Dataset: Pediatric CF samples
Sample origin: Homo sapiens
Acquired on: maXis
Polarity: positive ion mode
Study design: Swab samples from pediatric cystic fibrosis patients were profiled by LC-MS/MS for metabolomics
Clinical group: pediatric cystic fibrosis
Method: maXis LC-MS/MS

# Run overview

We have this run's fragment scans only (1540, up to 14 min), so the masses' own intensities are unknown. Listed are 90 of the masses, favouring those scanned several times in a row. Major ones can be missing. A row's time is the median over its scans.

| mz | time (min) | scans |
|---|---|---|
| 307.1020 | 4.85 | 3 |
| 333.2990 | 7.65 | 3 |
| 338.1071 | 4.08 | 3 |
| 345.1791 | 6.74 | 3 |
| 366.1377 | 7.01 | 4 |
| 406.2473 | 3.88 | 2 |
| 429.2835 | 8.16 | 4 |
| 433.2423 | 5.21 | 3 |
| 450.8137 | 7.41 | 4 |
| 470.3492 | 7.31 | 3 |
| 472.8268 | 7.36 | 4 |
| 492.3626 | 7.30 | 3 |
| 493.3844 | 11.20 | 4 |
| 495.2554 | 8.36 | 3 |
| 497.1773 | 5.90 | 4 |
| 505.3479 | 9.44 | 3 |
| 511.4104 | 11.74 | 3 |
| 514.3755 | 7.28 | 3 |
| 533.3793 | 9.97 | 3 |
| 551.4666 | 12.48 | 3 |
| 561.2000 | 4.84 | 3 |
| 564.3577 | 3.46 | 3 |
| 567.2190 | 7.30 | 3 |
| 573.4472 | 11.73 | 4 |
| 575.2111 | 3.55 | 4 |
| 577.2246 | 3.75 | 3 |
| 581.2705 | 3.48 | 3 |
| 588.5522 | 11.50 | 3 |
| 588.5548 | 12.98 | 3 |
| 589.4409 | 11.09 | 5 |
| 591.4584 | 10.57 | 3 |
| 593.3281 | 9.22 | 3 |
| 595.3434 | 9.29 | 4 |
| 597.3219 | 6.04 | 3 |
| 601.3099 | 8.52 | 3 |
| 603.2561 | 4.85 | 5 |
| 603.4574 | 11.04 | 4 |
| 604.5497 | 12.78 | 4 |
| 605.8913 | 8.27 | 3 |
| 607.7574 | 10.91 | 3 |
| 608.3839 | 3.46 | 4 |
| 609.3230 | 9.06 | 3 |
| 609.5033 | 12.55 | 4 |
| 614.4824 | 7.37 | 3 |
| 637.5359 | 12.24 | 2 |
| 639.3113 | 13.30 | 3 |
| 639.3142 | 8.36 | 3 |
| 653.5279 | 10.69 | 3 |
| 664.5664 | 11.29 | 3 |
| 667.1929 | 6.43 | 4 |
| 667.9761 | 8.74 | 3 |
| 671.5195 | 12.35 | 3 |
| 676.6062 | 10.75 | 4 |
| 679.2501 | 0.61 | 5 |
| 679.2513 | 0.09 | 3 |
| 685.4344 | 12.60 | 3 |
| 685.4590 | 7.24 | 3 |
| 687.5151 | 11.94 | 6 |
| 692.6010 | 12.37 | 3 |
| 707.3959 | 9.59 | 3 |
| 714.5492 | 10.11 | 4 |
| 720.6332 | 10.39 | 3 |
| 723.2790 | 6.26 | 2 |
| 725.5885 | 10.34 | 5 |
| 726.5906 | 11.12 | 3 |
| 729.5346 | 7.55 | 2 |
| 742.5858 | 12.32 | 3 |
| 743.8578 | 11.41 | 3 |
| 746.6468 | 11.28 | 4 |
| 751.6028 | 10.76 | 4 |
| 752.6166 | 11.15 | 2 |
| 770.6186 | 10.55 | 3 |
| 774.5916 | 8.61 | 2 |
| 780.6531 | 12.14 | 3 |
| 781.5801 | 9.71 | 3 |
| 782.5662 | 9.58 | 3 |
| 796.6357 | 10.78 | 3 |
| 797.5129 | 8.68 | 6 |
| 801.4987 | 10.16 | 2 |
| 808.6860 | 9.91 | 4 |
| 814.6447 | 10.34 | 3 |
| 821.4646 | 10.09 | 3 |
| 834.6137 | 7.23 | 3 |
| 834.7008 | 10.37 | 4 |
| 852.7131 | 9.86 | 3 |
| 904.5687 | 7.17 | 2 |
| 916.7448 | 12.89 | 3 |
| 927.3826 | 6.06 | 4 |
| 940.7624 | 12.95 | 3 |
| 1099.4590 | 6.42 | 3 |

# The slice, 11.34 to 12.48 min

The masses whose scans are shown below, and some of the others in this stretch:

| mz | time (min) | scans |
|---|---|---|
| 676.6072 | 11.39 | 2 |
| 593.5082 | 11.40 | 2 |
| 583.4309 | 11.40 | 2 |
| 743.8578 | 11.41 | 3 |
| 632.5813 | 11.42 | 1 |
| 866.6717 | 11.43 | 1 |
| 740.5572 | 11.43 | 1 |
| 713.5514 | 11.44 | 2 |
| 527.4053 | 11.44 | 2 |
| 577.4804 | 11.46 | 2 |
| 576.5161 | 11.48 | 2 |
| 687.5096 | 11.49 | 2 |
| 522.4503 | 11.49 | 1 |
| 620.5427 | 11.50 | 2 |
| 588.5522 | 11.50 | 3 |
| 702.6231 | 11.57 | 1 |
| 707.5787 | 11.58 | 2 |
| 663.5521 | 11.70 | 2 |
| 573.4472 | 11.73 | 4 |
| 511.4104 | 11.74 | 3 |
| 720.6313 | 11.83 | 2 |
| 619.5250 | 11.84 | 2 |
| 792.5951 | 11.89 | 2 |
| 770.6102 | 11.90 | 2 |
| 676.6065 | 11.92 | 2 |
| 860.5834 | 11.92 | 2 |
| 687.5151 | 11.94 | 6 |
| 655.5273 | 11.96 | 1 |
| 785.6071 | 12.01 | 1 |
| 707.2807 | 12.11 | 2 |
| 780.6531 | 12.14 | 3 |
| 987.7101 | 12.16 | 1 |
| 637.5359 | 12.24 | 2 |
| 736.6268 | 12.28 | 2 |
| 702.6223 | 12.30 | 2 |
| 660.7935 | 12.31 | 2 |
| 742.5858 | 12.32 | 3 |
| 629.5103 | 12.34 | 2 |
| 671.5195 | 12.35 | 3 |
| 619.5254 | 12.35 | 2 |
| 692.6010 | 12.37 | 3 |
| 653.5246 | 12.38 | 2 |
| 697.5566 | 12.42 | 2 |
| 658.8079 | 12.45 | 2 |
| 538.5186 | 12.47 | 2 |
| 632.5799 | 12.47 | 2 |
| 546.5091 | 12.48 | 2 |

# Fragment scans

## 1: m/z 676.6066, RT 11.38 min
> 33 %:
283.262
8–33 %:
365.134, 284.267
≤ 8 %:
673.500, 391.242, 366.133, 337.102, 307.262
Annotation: [M+NH4]+ of C39H78O7; probably CCCCCCCCCCCCCCCC(=O)OCCOCCOCCOCCOCCOCCCCCCCCCCCCC or a near isomer.
Assigned peaks: 307.262 C20H35O2+; 283.262 C18H35O2+

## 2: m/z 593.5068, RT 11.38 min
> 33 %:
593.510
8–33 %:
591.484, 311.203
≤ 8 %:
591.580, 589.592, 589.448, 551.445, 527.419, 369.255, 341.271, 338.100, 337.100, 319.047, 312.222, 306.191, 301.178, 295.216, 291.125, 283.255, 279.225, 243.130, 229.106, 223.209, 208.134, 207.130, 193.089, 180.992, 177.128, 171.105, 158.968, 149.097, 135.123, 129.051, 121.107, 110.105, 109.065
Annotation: Best ion formula, uncertain: C35H70NaO5+. This ion alone may not settle the call.

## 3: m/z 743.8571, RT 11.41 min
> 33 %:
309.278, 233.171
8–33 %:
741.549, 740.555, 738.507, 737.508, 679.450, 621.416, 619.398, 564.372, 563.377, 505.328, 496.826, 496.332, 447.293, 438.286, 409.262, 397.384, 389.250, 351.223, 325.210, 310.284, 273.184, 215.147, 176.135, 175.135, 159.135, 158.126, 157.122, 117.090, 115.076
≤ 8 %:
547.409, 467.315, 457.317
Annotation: Fragments with one fitting formula: 157.122 C9H17O2+, 115.076 C6H11O2+.

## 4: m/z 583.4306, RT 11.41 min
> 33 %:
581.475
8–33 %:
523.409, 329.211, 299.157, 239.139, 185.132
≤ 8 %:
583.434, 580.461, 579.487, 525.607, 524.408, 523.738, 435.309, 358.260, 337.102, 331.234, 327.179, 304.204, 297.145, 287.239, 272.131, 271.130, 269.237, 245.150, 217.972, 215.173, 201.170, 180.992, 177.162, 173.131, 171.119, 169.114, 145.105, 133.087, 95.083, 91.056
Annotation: Best ion formula, uncertain: C35H60NaO5+. This ion alone may not settle the call. Much of the strong signal is not assigned to this ion.

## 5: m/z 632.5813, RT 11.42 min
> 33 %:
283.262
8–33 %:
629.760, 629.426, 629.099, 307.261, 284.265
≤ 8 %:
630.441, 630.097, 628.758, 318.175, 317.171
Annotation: Best ion formula, uncertain: C37H78NO6+.
Candidates for C37H74O6 [M+NH4]+, with the chance of each: 0.49 CCCCCCCCCCCCCCCC(=O)OCCOCCOCCOCCOCCCCCCCCCCCCC; 0.51 other
Assigned peaks: 307.261 C20H35O2+; 283.262 C18H35O2+

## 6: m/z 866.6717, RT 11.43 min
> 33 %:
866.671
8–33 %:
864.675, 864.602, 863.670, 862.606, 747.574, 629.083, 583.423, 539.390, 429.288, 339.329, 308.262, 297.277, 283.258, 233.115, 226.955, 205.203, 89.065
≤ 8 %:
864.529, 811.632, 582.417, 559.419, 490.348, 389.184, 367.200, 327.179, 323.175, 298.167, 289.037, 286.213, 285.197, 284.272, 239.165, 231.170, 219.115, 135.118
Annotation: Best ion formula, uncertain: C48H93NNaO10+. This ion alone may not settle the call.

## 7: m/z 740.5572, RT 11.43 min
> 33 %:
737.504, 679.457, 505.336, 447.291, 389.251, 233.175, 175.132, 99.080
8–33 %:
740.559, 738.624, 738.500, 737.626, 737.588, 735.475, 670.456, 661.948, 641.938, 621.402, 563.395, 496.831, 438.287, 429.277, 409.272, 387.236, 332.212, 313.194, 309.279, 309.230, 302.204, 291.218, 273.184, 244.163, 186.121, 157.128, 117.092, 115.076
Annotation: Best ion formula, uncertain: C42H79NO7P+.

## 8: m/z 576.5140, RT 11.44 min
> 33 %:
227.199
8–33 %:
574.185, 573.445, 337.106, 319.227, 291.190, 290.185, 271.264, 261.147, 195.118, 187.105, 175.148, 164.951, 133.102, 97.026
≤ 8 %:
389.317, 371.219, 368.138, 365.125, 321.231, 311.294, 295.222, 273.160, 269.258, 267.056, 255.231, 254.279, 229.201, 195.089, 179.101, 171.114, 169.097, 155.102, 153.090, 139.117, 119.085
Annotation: Fragments with one fitting formula: 133.102 C10H13+, 119.085 C9H11+.

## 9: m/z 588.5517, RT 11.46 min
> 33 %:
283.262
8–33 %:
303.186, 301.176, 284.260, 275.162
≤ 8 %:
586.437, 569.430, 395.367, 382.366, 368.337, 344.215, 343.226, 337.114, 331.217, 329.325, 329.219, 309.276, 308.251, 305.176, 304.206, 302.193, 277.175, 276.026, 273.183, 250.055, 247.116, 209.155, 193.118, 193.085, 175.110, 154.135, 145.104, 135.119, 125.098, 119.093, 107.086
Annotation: Ion C35H74NO5+, likely [M+NH4]+ of C35H70O5; structure open. A better scan would help confirm this.
Candidates for C35H70O5 [M+NH4]+, with the chance of each: 0.37 2-[2-(2-tridecoxyethoxy)ethoxy]ethyl hexadecanoate, CCCCCCCCCCCCCCCC(=O)OCCOCCOCCOCCCCCCCCCCCCC; 0.63 other
Assigned peaks: 283.262 C18H35O2+

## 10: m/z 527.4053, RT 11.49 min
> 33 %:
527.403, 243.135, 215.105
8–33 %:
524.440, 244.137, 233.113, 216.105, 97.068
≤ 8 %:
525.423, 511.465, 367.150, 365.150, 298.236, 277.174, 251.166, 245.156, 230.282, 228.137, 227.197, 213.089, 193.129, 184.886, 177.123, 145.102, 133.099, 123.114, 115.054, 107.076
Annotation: Best ion formula, uncertain: C29H55N2O6+. A better scan would help confirm this.

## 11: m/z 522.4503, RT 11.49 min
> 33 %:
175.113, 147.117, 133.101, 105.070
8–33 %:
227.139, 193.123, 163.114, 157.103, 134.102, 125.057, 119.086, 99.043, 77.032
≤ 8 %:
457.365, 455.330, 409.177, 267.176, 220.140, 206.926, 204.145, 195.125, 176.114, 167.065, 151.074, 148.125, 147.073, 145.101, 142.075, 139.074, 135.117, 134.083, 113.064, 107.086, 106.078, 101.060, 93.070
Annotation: Best ion formula, uncertain: C32H60NO4+. A better scan would help confirm this.
Assigned peaks: 193.123 C12H17O2+; 151.074 C9H11O2+; 147.117 C11H15+; 145.101 C11H13+; 139.074 C8H11O2+; 135.117 C10H15+; 133.101 C10H13+; 105.070 C8H9+; 101.060 C5H9O2+; 93.070 C7H9+

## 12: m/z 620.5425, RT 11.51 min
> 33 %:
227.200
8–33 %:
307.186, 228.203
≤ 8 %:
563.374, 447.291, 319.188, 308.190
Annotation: [M+NH4]+ of C35H70O7; a weak lead is CCCCCCCCCCCCCOCCOCCOCCOCCOCCOC(=O)CCCCCCCCCCC or something close to it.
Assigned peaks: 227.200 C14H27O2+

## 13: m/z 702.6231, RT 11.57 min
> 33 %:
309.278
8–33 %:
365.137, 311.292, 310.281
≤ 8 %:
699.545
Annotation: Best ion formula, uncertain: C41H84NO7+.
Assigned peaks: 311.292 C20H39O2+; 309.278 C20H37O2+

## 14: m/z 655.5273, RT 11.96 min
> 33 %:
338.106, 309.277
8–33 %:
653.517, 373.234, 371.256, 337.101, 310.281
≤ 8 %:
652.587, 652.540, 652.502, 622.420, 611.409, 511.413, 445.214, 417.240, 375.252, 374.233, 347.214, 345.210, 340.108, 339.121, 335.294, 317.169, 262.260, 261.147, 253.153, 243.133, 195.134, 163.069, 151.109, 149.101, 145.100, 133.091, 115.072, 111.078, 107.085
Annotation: Best ion formula, uncertain: C42H71O5+.
Assigned peaks: 511.413 C34H55O3+; 371.256 C24H35O3+; 309.277 C20H37O2+; 261.147 C16H21O3+

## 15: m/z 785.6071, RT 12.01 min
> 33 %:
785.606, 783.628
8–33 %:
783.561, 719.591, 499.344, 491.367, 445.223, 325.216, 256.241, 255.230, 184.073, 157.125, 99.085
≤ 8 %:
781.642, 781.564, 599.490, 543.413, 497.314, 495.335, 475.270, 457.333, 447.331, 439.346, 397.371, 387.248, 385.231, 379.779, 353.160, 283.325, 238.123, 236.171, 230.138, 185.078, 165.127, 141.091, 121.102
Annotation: Fragments with one fitting formula: 165.127 C11H17O+, 141.091 C8H13O2+.

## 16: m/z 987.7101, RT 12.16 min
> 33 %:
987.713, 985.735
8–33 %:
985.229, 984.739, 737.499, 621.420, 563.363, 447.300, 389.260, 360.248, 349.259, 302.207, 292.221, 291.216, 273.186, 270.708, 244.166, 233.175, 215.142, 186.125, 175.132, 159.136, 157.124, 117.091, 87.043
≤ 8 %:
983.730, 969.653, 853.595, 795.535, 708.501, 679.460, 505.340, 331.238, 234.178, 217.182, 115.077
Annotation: Fragments with one fitting formula: 117.091 C6H13O2+, 87.043 C4H7O2+.

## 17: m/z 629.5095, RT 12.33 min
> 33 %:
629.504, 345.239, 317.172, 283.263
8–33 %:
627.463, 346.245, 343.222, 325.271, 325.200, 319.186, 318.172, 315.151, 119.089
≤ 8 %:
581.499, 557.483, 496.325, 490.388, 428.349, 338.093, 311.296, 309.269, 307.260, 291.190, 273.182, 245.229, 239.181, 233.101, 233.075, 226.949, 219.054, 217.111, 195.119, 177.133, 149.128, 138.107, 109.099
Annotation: Best ion formula, uncertain: C38H70NaO5+. This ion alone may not settle the call.
Assigned peaks: 629.504 C38H70NaO5+ (precursor); 345.239 C20H34NaO3+; 325.271 C18H38NaO3+; 325.200 C18H29O5+; 319.186 C17H28NaO4+; 317.172 C17H26NaO4+; 307.260 C18H36NaO2+; 283.263 C18H35O2+; 273.182 C16H26NaO2+

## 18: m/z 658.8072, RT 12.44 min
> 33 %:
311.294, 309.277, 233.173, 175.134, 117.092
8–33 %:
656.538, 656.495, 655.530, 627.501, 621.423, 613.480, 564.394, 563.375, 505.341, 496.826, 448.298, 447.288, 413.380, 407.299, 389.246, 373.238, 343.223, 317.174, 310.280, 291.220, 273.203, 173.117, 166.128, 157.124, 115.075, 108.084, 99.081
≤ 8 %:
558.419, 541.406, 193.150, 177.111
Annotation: Fragments with one fitting formula: 173.117 C9H17O3+, 115.075 C6H11O2+.

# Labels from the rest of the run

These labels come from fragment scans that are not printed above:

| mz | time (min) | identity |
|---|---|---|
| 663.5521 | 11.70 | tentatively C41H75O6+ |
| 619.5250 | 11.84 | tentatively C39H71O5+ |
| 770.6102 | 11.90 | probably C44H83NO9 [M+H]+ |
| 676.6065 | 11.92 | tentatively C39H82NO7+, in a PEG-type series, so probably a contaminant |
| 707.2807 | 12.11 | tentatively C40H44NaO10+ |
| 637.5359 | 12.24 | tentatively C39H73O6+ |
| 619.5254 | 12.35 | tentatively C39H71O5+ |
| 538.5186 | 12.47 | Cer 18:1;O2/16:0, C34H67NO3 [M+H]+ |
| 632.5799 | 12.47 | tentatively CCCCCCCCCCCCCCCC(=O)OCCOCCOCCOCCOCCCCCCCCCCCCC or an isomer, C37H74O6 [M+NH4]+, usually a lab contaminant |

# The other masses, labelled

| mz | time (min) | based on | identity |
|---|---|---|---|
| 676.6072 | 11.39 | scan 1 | likely CCCCCCCCCCCCCCCC(=O)OCCOCCOCCOCCOCCOCCCCCCCCCCCCC or an isomer, C39H78O7 [M+NH4]+, usually a lab contaminant |
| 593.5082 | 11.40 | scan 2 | tentatively C35H70NaO5+ |
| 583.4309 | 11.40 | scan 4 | tentatively C35H60NaO5+ (the spectrum may be mixed) |
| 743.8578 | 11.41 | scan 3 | no label |
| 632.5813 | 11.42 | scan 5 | tentatively C37H78NO6+, in a PEG-type series, so probably a contaminant |
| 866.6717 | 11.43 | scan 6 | tentatively C48H93NNaO10+ |
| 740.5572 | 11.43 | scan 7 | tentatively C42H79NO7P+ |
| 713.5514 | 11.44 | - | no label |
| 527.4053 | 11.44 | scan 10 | tentatively C29H55N2O6+ |
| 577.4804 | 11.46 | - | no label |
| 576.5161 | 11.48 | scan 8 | no label |
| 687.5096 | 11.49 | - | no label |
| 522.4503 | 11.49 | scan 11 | tentatively C32H60NO4+ |
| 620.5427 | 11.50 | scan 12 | tentatively CCCCCCCCCCCCCOCCOCCOCCOCCOCCOC(=O)CCCCCCCCCCC or an isomer, C35H70O7 [M+NH4]+, usually a lab contaminant |
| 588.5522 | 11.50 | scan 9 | probably C35H70O5 [M+NH4]+, in a PEG-type series, so probably a contaminant |
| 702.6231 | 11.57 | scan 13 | tentatively C41H84NO7+ |
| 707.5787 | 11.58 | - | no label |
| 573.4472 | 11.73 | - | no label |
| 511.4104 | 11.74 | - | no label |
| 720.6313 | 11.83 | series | probably a PEG-type polymer or detergent, one of a series 44.026 Da apart in neutral mass |
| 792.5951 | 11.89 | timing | probably [M+Na]+ of the molecule that gives 770.6102 (C44H83NO9) |
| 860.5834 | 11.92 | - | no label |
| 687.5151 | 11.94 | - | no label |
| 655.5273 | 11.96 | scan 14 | tentatively C42H71O5+ |
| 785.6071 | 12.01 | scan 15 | no label |
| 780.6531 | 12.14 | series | probably a PEG-type polymer or detergent, one of a series 44.026 Da apart in neutral mass |
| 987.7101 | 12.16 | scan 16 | no label |
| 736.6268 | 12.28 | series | probably a PEG-type polymer or detergent, one of a series 44.026 Da apart in neutral mass |
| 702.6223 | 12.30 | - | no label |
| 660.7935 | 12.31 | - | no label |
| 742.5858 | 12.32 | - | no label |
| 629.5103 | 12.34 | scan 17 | tentatively C38H70NaO5+ |
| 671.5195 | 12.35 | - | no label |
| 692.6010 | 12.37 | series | probably a PEG-type polymer or detergent, one of a series 44.026 Da apart in neutral mass |
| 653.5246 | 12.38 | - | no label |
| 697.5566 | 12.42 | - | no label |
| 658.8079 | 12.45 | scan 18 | no label |
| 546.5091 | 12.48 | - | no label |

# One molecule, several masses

- At 11.90 min, 2 masses probably come from one molecule, C44H83NO9: 770.6102 [M+H]+ and 792.5951 [M+Na]+.